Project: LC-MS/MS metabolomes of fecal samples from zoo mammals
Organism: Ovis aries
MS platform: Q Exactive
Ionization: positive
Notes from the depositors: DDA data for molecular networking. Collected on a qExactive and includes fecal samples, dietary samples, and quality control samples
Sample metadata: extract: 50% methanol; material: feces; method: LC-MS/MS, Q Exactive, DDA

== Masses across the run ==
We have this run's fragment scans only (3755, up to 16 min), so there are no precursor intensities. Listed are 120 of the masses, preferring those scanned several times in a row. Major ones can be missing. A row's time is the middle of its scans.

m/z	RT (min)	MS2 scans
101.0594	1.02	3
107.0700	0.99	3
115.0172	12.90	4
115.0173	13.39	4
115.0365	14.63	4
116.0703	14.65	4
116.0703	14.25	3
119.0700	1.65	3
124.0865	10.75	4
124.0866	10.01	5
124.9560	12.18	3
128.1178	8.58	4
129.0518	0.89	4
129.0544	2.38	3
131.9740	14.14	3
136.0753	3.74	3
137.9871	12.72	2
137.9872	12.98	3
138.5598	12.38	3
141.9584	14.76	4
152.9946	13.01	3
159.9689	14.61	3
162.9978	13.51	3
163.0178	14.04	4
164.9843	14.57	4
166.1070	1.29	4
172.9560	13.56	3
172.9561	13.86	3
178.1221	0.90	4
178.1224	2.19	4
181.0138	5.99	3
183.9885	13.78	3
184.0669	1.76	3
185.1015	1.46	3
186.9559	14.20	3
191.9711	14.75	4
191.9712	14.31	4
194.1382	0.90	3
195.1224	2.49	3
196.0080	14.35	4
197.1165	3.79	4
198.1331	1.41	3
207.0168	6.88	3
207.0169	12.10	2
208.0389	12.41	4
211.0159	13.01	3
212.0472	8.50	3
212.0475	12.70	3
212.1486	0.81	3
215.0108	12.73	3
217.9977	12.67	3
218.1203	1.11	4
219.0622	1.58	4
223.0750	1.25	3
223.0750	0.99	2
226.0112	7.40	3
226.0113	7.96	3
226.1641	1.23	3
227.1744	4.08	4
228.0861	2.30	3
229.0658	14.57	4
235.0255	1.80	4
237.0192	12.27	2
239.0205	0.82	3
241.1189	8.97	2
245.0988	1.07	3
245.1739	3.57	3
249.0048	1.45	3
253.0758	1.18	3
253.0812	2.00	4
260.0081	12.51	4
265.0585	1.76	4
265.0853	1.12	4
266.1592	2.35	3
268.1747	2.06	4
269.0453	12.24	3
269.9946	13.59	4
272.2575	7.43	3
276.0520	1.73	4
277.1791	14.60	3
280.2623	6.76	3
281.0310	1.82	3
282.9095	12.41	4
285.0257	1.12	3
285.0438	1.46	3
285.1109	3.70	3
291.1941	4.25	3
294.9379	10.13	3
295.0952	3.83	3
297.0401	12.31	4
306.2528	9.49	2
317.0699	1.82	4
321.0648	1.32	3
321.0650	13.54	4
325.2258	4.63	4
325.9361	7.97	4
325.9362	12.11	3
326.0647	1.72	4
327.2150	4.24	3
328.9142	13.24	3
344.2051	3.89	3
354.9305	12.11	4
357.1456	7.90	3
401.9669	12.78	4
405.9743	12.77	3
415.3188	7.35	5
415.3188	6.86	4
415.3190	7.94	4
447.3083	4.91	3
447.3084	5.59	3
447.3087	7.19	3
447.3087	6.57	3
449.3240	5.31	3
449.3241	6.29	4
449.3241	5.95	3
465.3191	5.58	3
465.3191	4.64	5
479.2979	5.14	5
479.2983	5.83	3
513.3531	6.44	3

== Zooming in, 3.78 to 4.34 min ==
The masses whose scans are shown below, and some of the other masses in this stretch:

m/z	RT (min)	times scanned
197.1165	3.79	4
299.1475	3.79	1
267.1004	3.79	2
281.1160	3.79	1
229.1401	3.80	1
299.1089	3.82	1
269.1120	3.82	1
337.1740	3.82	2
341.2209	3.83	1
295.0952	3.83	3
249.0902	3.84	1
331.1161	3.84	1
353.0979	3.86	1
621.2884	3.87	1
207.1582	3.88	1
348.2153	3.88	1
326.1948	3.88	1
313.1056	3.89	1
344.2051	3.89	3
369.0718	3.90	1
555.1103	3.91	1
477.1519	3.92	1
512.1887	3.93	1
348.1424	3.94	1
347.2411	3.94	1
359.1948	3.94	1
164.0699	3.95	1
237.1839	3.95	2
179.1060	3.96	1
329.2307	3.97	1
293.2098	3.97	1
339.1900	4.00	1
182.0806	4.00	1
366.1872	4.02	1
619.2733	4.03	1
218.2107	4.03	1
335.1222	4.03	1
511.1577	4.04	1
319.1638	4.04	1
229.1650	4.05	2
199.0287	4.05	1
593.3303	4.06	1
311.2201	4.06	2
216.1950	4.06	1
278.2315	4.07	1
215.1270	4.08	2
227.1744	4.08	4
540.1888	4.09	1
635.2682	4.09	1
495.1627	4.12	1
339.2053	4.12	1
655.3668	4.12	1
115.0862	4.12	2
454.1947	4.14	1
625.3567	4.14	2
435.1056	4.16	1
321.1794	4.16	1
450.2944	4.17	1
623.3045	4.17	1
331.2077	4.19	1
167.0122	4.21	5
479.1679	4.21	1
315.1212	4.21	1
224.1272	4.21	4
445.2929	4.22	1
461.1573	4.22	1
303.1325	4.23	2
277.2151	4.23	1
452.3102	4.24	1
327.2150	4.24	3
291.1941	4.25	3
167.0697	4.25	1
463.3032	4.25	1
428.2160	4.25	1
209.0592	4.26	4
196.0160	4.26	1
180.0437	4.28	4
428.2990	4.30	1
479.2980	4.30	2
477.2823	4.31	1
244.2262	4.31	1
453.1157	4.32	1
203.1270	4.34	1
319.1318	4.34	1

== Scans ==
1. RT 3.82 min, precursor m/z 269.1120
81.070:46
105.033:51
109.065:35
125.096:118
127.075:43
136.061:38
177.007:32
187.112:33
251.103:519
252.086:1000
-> Ion formula C12H17N2O5+; adduct and structure open.
Annotated peaks: m/z 252.086 C12H14NO5+ (loss of NH3) | m/z 251.103 C12H15N2O4+ (loss of H2O) | m/z 127.075 C7H11O2+ | m/z 125.096 C8H13O+ | m/z 105.033 C7H5O+ | m/z 81.070 C6H9+

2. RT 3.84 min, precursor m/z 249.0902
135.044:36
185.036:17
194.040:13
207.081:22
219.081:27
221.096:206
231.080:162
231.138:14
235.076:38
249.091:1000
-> Ion formula C17H13O2+; adduct and structure open.
Annotated peaks: m/z 249.091 C17H13O2+ precursor | m/z 235.076 C16H11O2+ (loss of CH2) | m/z 231.080 C17H11O+ (loss of H2O) | m/z 221.096 C16H13O+ (loss of CO) | m/z 219.081 C16H11O+ (loss of CH2O) | m/z 207.081 C15H11O+ (loss of C2H2O) | m/z 135.044 C8H7O2+

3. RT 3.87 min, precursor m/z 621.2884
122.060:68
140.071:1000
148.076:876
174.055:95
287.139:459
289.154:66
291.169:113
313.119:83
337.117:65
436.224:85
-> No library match. No confident formula. Low-mass fragments fit 140.071 C7H10NO2+, 122.060 C7H8NO+.

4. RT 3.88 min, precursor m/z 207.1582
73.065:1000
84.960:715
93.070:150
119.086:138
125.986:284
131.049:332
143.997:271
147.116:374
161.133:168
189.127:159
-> Ion C10H23O4+, likely [M+H]+ of C10H22O4; structure open. Much of the strong signal is not assigned to this ion.

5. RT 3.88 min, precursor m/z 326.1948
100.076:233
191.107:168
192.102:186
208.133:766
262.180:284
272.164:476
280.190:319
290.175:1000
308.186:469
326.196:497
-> Ion formula C17H28NO5+; adduct and structure open.
Annotated peaks: m/z 326.196 C17H28NO5+ precursor | m/z 308.186 C17H26NO4+ (loss of H2O) | m/z 290.175 C17H24NO3+ (loss of 2 H2O) | m/z 280.190 C16H26NO3+ (loss of CH2O2) | m/z 272.164 C17H22NO2+ (loss of 3 H2O) | m/z 262.180 C16H24NO2+ (loss of CH2O2 + H2O) | m/z 208.133 C12H18NO2+ | m/z 192.102 C11H14NO2+ | m/z 191.107 C12H15O2+ | m/z 100.076 C5H10NO+

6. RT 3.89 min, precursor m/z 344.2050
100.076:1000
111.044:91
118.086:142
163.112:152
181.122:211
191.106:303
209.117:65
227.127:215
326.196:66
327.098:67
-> Ion C17H30NO6+, likely [M+H]+ of C17H29NO6; structure open.
Annotated peaks: m/z 326.196 C17H28NO5+ (loss of H2O) | m/z 227.127 C12H19O4+ | m/z 209.117 C12H17O3+ | m/z 181.122 C11H17O2+ | m/z 163.112 C11H15O+ | m/z 118.086 C5H12NO2+ | m/z 111.044 C6H7O2+ | m/z 100.076 C5H10NO+

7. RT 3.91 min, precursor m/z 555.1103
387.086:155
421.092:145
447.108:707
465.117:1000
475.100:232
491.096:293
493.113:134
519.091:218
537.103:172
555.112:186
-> Ion formula probably C27H23O13+.
Annotated peaks: m/z 555.112 C27H23O13+ precursor | m/z 537.103 C27H21O12+ (loss of H2O) | m/z 519.091 C27H19O11+ (loss of 2 H2O) | m/z 493.113 C26H21O10+ (loss of CH2O3) | m/z 491.096 C26H19O10+ (loss of CH2O2 + H2O) | m/z 465.117 C25H21O9+ (loss of C2H2O4) | m/z 447.108 C25H19O8+ | m/z 421.092 C23H17O8+ | m/z 387.086 C23H15O6+

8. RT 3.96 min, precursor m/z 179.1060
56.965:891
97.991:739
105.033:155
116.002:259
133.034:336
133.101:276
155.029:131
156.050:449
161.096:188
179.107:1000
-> Ion C11H15O2+, likely [M+H]+ of C11H14O2; structure open. Much of the strong signal is not assigned to this ion.

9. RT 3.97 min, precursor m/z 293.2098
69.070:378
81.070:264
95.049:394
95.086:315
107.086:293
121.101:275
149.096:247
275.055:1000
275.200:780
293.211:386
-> Ion formula C18H29O3+; adduct and structure open.
Annotated peaks: m/z 293.211 C18H29O3+ precursor | m/z 275.200 C18H27O2+ (loss of H2O) | m/z 149.096 C10H13O+ | m/z 121.101 C9H13+ | m/z 107.086 C8H11+ | m/z 95.086 C7H11+ | m/z 95.049 C6H7O+ | m/z 81.070 C6H9+ | m/z 69.070 C5H9+

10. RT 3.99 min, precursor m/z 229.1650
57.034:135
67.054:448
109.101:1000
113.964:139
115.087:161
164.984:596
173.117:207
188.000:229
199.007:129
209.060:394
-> Ion formula C10H21N4O2+; adduct and structure open. A better scan would help confirm this.
Structure candidates for C5H10N2O [2M+H]+, most likely first: N-Nitrosopiperidine (NPIP), O=NN1CCCCC1, p=0.15 | 1,3-Dimethyl-2-imidazolidinone, CN1CCN(C)C1=O, p=0.06 | not listed, p=0.79
Annotated peaks: m/z 115.087 C5H11N2O+ | m/z 109.101 C8H13+ | m/z 67.054 C5H7+ | m/z 57.034 C3H5O+

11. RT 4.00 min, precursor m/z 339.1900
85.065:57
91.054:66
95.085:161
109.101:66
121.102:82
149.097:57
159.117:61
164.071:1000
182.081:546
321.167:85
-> Ion formula probably C17H27N2O5+.
Annotated peaks: m/z 182.081 C9H12NO3+ | m/z 164.071 C9H10NO2+ | m/z 159.117 C12H15+ | m/z 149.097 C10H13O+ | m/z 121.102 C9H13+ | m/z 109.101 C8H13+ | m/z 95.085 C7H11+ | m/z 91.054 C7H7+ | m/z 85.065 C5H9O+

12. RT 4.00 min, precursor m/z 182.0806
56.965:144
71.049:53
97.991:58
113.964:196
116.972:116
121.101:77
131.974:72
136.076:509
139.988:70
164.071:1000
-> Ion formula probably C9H12NO3+.
Annotated peaks: m/z 164.071 C9H10NO2+ (loss of H2O) | m/z 136.076 C8H10NO+ (loss of CH2O2) | m/z 71.049 C4H7O+

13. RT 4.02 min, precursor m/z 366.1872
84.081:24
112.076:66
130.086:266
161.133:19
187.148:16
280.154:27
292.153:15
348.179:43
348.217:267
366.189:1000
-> Ion formula probably C17H29NNaO6+. This ion alone may not settle the call.
Annotated peaks: m/z 366.189 C17H29NNaO6+ precursor | m/z 348.179 C17H27NNaO5+ (loss of H2O) | m/z 292.153 C16H22NO4+ | m/z 280.154 C15H22NO4+ | m/z 187.148 C14H19+ | m/z 161.133 C12H17+ | m/z 130.086 C6H12NO2+ | m/z 112.076 C6H10NO+ | m/z 84.081 C5H10N+

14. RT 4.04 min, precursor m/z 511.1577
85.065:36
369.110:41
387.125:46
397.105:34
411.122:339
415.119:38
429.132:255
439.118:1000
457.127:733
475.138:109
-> Ion formula probably C27H27O10+.
Annotated peaks: m/z 475.138 C27H23O8+ (loss of 2 H2O) | m/z 457.127 C27H21O7+ (loss of 3 H2O) | m/z 439.118 C27H19O6+ | m/z 429.132 C26H21O6+ | m/z 411.122 C26H19O5+

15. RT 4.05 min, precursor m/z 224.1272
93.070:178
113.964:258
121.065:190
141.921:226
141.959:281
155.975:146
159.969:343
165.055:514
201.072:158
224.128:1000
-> Ion formula C12H18NO3+; adduct and structure open. A better scan would help confirm this.

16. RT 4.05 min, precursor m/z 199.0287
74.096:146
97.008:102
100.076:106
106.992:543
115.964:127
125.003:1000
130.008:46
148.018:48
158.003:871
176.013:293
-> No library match. No confident formula.

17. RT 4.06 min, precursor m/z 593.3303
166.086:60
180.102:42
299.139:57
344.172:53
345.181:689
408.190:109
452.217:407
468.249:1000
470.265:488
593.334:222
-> Tentatively Urobilinogen, CCC1=C(C)C(Cc2[nH]c(Cc3[nH]c(CC4NC(=O)C(C)=C4CC)c(C)c3CCC(=O)O)c(CCC(=O)O)c2C)NC1=O (C33H44N4O6, [M+H]+). Likely class: Tetrapyrroles and derivatives.
Structure candidates for C33H44N4O6 [M+H]+, most likely first: Urobilinogen, CCC1=C(C)C(Cc2[nH]c(Cc3[nH]c(CC4NC(=O)C(C)=C4CC)c(C)c3CCC(=O)O)c(CCC(=O)O)c2C)NC1=O, p=0.55 | CCC=C(C)C(Cc1[nH]c(C=C2N=C(CC3NC(=O)C(C)=C3CC)C(C)=C2CCC(=O)O)c(CCC(=O)O)c1C)NC=O, p=0.04 | CCC1=C(C)C(Cc2[nH]c(Cc3[nH]c(CC4NC(=O)C(CC)=C4C)c(C)c3CCC(=O)O)c(CCC(=O)O)c2C)NC1=O, p=0.04 | not listed, p=0.37
Annotated peaks: m/z 593.334 C33H45N4O6+ precursor | m/z 470.265 C26H36N3O5+ | m/z 468.249 C26H34N3O5+ | m/z 452.217 C25H30N3O5+ | m/z 408.190 C23H26N3O4+ | m/z 345.181 C19H25N2O4+ | m/z 299.139 C17H19N2O3+ | m/z 180.102 C10H14NO2+ | m/z 166.086 C9H12NO2+

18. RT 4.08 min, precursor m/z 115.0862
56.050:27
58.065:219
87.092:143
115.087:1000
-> Tentatively 1,3-Dimethyl-2-imidazolidinone, CN1CCN(C)C1=O (C5H10N2O, [M+H]+).
Structure candidates for C5H10N2O [M+H]+, most likely first: 1,3-Dimethyl-2-imidazolidinone, CN1CCN(C)C1=O, p=0.68 | 1-methylpiperazin-2-one, CN1CCNCC1=O, p=0.07 | not listed, p=0.25
Annotated peaks: m/z 115.087 C5H11N2O+ precursor | m/z 87.092 C4H11N2+ (loss of CO) | m/z 58.065 C3H8N+ (loss of C2H3NO) | m/z 56.050 C3H6N+ (loss of C2H5NO)

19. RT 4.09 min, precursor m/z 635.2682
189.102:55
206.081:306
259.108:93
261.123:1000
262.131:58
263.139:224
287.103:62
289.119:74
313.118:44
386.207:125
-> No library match. Candidate ion formulas, none certain: C33H39N4O9+ 0.10.

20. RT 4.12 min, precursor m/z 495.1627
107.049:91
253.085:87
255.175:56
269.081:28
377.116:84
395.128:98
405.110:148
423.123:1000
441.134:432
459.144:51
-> Ion formula probably C27H27O9+.
Annotated peaks: m/z 459.144 C27H23O7+ (loss of 2 H2O) | m/z 441.134 C27H21O6+ (loss of 3 H2O) | m/z 423.123 C27H19O5+ | m/z 395.128 C26H19O4+ | m/z 377.116 C26H17O3+ | m/z 253.085 C16H13O3+ | m/z 107.049 C7H7O+

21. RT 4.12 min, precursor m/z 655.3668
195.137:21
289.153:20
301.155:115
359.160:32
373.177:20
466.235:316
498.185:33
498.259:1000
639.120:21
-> Ion formula probably C35H51N4O8+.
Annotated peaks: m/z 498.259 C27H36N3O6+ | m/z 466.235 C26H32N3O5+ | m/z 301.155 C17H21N2O3+

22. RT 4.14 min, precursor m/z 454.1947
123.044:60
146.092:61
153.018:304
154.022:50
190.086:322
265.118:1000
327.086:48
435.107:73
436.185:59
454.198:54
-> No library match. Candidate ion formulas, none certain: C24H28N3O6+ 0.73. If right, neutral C24H27N3O6, [M+H]+. If C24H28N3O6+: assigned ions: 436.185 C24H26N3O5+, 327.086 C18H15O6+, 265.118 C13H17N2O4+, 190.086 C11H12NO2+, 153.018 C7H5O4+, 146.092 C5H12N3O2+, 123.044 C7H7O2+.

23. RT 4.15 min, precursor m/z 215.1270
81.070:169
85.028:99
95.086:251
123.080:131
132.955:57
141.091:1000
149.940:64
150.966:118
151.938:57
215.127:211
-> Ion C11H19O4+, likely [M+H]+ of C11H18O4; structure open.
Annotated peaks: m/z 215.127 C11H19O4+ precursor | m/z 141.091 C8H13O2+ (loss of C3H6O2) | m/z 123.080 C8H11O+ (loss of C3H8O3) | m/z 95.086 C7H11+ | m/z 85.028 C4H5O2+ | m/z 81.070 C6H9+

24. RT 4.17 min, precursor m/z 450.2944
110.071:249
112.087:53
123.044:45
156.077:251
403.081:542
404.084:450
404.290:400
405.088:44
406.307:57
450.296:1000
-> Ion formula C24H40N3O5+; adduct and structure open. A better scan would help confirm this.

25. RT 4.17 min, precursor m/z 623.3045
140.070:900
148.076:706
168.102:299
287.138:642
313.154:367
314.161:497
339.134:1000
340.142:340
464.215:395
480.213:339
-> Ion formula probably C33H43N4O8+.
Annotated peaks: m/z 480.213 C26H30N3O6+ | m/z 464.215 C23H32N2O8+• | m/z 340.142 C19H20N2O4+• | m/z 339.134 C19H19N2O4+ | m/z 314.161 C18H22N2O3+• | m/z 313.154 C18H21N2O3+ | m/z 287.138 C16H19N2O3+ | m/z 168.102 C9H14NO2+ | m/z 148.076 C9H10NO+ | m/z 140.070 C7H10NO2+

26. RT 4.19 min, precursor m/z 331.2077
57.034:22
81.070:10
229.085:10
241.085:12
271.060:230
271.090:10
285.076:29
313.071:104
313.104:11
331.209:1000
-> Ion formula C15H32NaO6+; adduct and structure open. This ion alone may not settle the call.

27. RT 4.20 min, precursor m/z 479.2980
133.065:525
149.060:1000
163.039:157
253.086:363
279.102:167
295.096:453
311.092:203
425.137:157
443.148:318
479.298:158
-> Ion formula probably C27H43O7+.
Annotated peaks: m/z 479.298 C27H43O7+ precursor | m/z 253.086 C16H13O3+ | m/z 163.039 C9H7O3+ | m/z 149.060 C9H9O2+ | m/z 133.065 C9H9O+

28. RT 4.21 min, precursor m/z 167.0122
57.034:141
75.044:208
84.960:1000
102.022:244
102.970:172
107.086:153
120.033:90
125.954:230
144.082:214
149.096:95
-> Likely calcium adduct ion: CaC5H7N2O2+.

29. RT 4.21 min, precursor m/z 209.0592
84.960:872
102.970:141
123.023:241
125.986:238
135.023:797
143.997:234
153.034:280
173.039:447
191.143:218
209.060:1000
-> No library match. No confident formula. Mass differences fit 2 H2O to 173.039.

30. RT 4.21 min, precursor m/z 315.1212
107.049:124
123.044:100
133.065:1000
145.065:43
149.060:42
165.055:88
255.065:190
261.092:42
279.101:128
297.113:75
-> Ion C18H19O5+, likely [M+H]+ of C18H18O5; structure open. Likely class: Furanoid lignans.
Structure candidates for C18H18O5 [M+H]+, most likely first: 5-Hydroxyenterolactone, O=C1OCC(Cc2cccc(O)c2)C1Cc1cc(O)cc(O)c1, p=0.26 | 4'-Hydroxyenterolactone, O=C1OCC(Cc2ccc(O)c(O)c2)C1Cc1cccc(O)c1, p=0.10 | 4-Hydroxyenterolactone, O=C1OCC(Cc2cccc(O)c2)C1Cc1ccc(O)c(O)c1, p=0.08 | 6'-Hydroxyenterolactone, O=C1OCC(Cc2cc(O)ccc2O)C1Cc1cccc(O)c1, p=0.04 | 6-Hydroxyenterolactone, O=C1OCC(Cc2cccc(O)c2)C1Cc1cc(O)ccc1O, p=0.04 | not listed, p=0.48
Annotated peaks: m/z 297.113 C18H17O4+ (loss of H2O) | m/z 279.101 C18H15O3+ (loss of 2 H2O) | m/z 261.092 C18H13O2+ (loss of 3 H2O) | m/z 255.065 C15H11O4+ (loss of C3H8O) | m/z 165.055 C9H9O3+ | m/z 149.060 C9H9O2+ | m/z 145.065 C10H9O+ | m/z 133.065 C9H9O+ | m/z 123.044 C7H7O2+ | m/z 107.049 C7H7O+

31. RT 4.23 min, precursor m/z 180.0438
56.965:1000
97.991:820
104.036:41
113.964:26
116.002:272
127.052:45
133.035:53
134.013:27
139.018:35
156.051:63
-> Likely calcium adduct ion: CaC6H10N3O+.

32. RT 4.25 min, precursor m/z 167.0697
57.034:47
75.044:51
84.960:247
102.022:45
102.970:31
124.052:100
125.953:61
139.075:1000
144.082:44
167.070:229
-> Tentatively 3,4-Dimethoxybenzaldehyde, COc1ccc(C=O)cc1OC (C9H10O3, [M+H]+).
Structure candidates for C9H10O3 [M+H]+, most likely first: 3,4-Dimethoxybenzaldehyde, COc1ccc(C=O)cc1OC, p=0.51 | 3,5-Dimethoxybenzaldehyde, COc1cc(C=O)cc(OC)c1, p=0.12 | not listed, p=0.37
Annotated peaks: m/z 167.070 C9H11O3+ precursor | m/z 139.075 C8H11O2+ (loss of CO) | m/z 75.044 C3H7O2+ (loss of C6H4O) | m/z 57.034 C3H5O+

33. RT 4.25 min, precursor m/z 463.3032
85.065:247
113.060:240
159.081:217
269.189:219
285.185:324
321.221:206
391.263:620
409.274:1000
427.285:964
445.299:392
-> Ion C27H43O6+, likely [M+H]+ of C27H42O6; structure open. Likely class: Steroids and steroid derivatives.
Annotated peaks: m/z 427.285 C27H39O4+ (loss of 2 H2O) | m/z 409.274 C27H37O3+ (loss of 3 H2O) | m/z 391.263 C27H35O2+ | m/z 285.185 C19H25O2+ | m/z 269.189 C19H25O+ | m/z 159.081 C11H11O+ | m/z 113.060 C6H9O2+ | m/z 85.065 C5H9O+

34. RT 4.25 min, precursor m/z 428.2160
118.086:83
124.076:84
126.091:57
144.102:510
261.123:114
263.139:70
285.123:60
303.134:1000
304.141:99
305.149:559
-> Ion formula probably C23H30N3O5+.
Annotated peaks: m/z 305.149 C16H21N2O4+ | m/z 303.134 C16H19N2O4+ | m/z 285.123 C16H17N2O3+ | m/z 263.139 C14H19N2O3+ | m/z 261.123 C14H17N2O3+ | m/z 144.102 C7H14NO2+ | m/z 126.091 C7H12NO+ | m/z 124.076 C7H10NO+ | m/z 118.086 C5H12NO2+

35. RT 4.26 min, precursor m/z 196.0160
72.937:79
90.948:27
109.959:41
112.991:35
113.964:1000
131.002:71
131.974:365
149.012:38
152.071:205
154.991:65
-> Likely iron adduct ion: FeC6H10N3O+.

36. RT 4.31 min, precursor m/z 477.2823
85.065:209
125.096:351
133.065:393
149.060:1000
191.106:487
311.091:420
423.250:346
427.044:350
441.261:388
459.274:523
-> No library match. Candidate ion formulas, none certain: C27H41O7+ 0.87. If C27H41O7+: assigned product ions: 459.274 C27H39O6+, 191.106 C12H15O2+, 149.060 C9H9O2+, 133.065 C9H9O+, 125.096 C8H13O+, 85.065 C5H9O+. Mass differences fit H2O to 459.274.

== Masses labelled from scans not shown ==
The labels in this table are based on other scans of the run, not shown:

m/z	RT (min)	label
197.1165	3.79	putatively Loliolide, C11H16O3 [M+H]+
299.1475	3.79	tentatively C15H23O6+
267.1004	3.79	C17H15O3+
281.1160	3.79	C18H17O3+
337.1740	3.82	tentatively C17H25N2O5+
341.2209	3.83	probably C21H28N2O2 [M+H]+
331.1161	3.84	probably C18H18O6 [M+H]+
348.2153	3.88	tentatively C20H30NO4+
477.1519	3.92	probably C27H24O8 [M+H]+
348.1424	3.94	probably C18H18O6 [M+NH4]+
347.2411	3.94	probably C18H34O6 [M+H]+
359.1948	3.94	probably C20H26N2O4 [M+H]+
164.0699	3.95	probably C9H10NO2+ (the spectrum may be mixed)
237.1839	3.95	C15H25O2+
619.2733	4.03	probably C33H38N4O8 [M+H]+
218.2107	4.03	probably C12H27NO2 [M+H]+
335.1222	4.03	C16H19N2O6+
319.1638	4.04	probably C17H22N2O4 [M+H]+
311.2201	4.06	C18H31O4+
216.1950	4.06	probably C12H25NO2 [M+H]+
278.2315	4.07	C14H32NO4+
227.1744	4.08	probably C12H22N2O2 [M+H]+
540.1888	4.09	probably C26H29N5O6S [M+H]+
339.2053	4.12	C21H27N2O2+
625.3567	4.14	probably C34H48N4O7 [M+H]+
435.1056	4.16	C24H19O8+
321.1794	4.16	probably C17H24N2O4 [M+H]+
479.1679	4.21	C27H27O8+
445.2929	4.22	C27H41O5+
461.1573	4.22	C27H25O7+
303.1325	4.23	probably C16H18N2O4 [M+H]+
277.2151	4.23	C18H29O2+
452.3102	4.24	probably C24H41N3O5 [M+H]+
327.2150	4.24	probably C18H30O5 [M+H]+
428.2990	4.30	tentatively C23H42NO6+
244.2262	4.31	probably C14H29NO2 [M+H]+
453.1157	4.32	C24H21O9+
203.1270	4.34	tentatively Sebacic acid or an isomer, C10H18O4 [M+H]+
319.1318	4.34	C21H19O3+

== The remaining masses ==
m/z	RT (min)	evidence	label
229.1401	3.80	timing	probably [M+Na]+ of the molecule that gives 207.1582 (C10H22O4)
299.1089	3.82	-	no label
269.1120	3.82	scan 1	C12H17N2O5+
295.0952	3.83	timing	probably [M+H-2H2O]+ of the molecule that gives 331.1161 (C18H18O6)
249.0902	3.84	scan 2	C17H13O2+
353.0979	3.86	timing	probably [M+Na]+ of the molecule that gives 331.1161 (C18H18O6)
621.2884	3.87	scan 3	no label
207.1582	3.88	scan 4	probably C10H22O4 [M+H]+ (the spectrum may be mixed)
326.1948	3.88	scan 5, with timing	probably [M+H-H2O]+ of the molecule that gives 344.2051 (C17H29NO6)
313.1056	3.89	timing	probably [M+H-H2O]+ of the molecule that gives 331.1161 (C18H18O6)
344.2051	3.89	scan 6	probably C17H29NO6 [M+H]+
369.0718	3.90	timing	probably [M+K]+ of the molecule that gives 331.1161 (C18H18O6)
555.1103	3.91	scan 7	tentatively C27H23O13+
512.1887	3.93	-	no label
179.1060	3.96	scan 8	probably C11H14O2 [M+H]+ (the spectrum may be mixed)
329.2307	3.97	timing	probably [M+H-H2O]+ of the molecule that gives 347.2411 (C18H34O6)
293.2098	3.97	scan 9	C18H29O3+
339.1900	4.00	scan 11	tentatively C17H27N2O5+
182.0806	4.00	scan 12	tentatively C9H12NO3+
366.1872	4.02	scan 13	tentatively C17H29NNaO6+
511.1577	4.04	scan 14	tentatively C27H27O10+
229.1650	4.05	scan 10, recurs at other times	probably C10H21N4O2+ (perhaps background, or a peak's tail)
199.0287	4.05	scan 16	no label
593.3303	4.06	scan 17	tentatively Urobilinogen, C33H44N4O6 [M+H]+
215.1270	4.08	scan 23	probably C11H18O4 [M+H]+
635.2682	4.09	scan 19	no label
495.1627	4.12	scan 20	tentatively C27H27O9+
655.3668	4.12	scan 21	tentatively C35H51N4O8+
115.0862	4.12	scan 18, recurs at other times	tentatively 1,3-Dimethyl-2-imidazolidinone, C5H10N2O [M+H]+ (perhaps background, or a peak's tail)
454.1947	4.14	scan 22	no label
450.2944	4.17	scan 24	probably C24H40N3O5+
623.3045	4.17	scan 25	tentatively C33H43N4O8+
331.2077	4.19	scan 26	probably C15H32NaO6+
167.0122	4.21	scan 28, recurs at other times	probably a calcium adduct ion (perhaps background, or a peak's tail)
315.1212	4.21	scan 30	probably C18H18O5 [M+H]+
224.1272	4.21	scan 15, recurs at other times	probably C12H18NO3+ (perhaps background, or a peak's tail)
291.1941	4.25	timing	probably [M+H-2H2O]+ of the molecule that gives 327.2150 (C18H30O5)
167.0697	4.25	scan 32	tentatively 3,4-Dimethoxybenzaldehyde, C9H10O3 [M+H]+
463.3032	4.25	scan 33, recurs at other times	probably C27H42O6 [M+H]+ (perhaps background, or a peak's tail)
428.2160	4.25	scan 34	tentatively C23H30N3O5+
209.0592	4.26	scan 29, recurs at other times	no label (perhaps background, or a peak's tail)
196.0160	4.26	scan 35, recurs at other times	probably an iron adduct ion (perhaps background, or a peak's tail)
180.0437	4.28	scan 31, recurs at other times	probably a calcium adduct ion (perhaps background, or a peak's tail)
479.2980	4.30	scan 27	tentatively C27H43O7+
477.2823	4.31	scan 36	no label

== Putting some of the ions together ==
- At 3.84 min, 5 masses probably come from one molecule, C18H18O6: 331.1161 [M+H]+, 353.0979 [M+Na]+, 369.0718 [M+K]+, 313.1056 [M+H-H2O]+ and 295.0952 [M+H-2H2O]+.
- At 3.88 min, 2 masses probably come from one molecule, C10H22O4: 207.1582 [M+H]+ and 229.1401 [M+Na]+.
- At 3.89 min, 2 masses probably come from one molecule, C17H29NO6: 344.2051 [M+H]+ and 326.1948 [M+H-H2O]+.
- At 3.94 min, 2 masses probably come from one molecule, C18H34O6: 347.2411 [M+H]+ and 329.2307 [M+H-H2O]+.
- At 4.24 min, 2 masses probably come from one molecule, C18H30O5: 327.2150 [M+H]+ and 291.1941 [M+H-2H2O]+.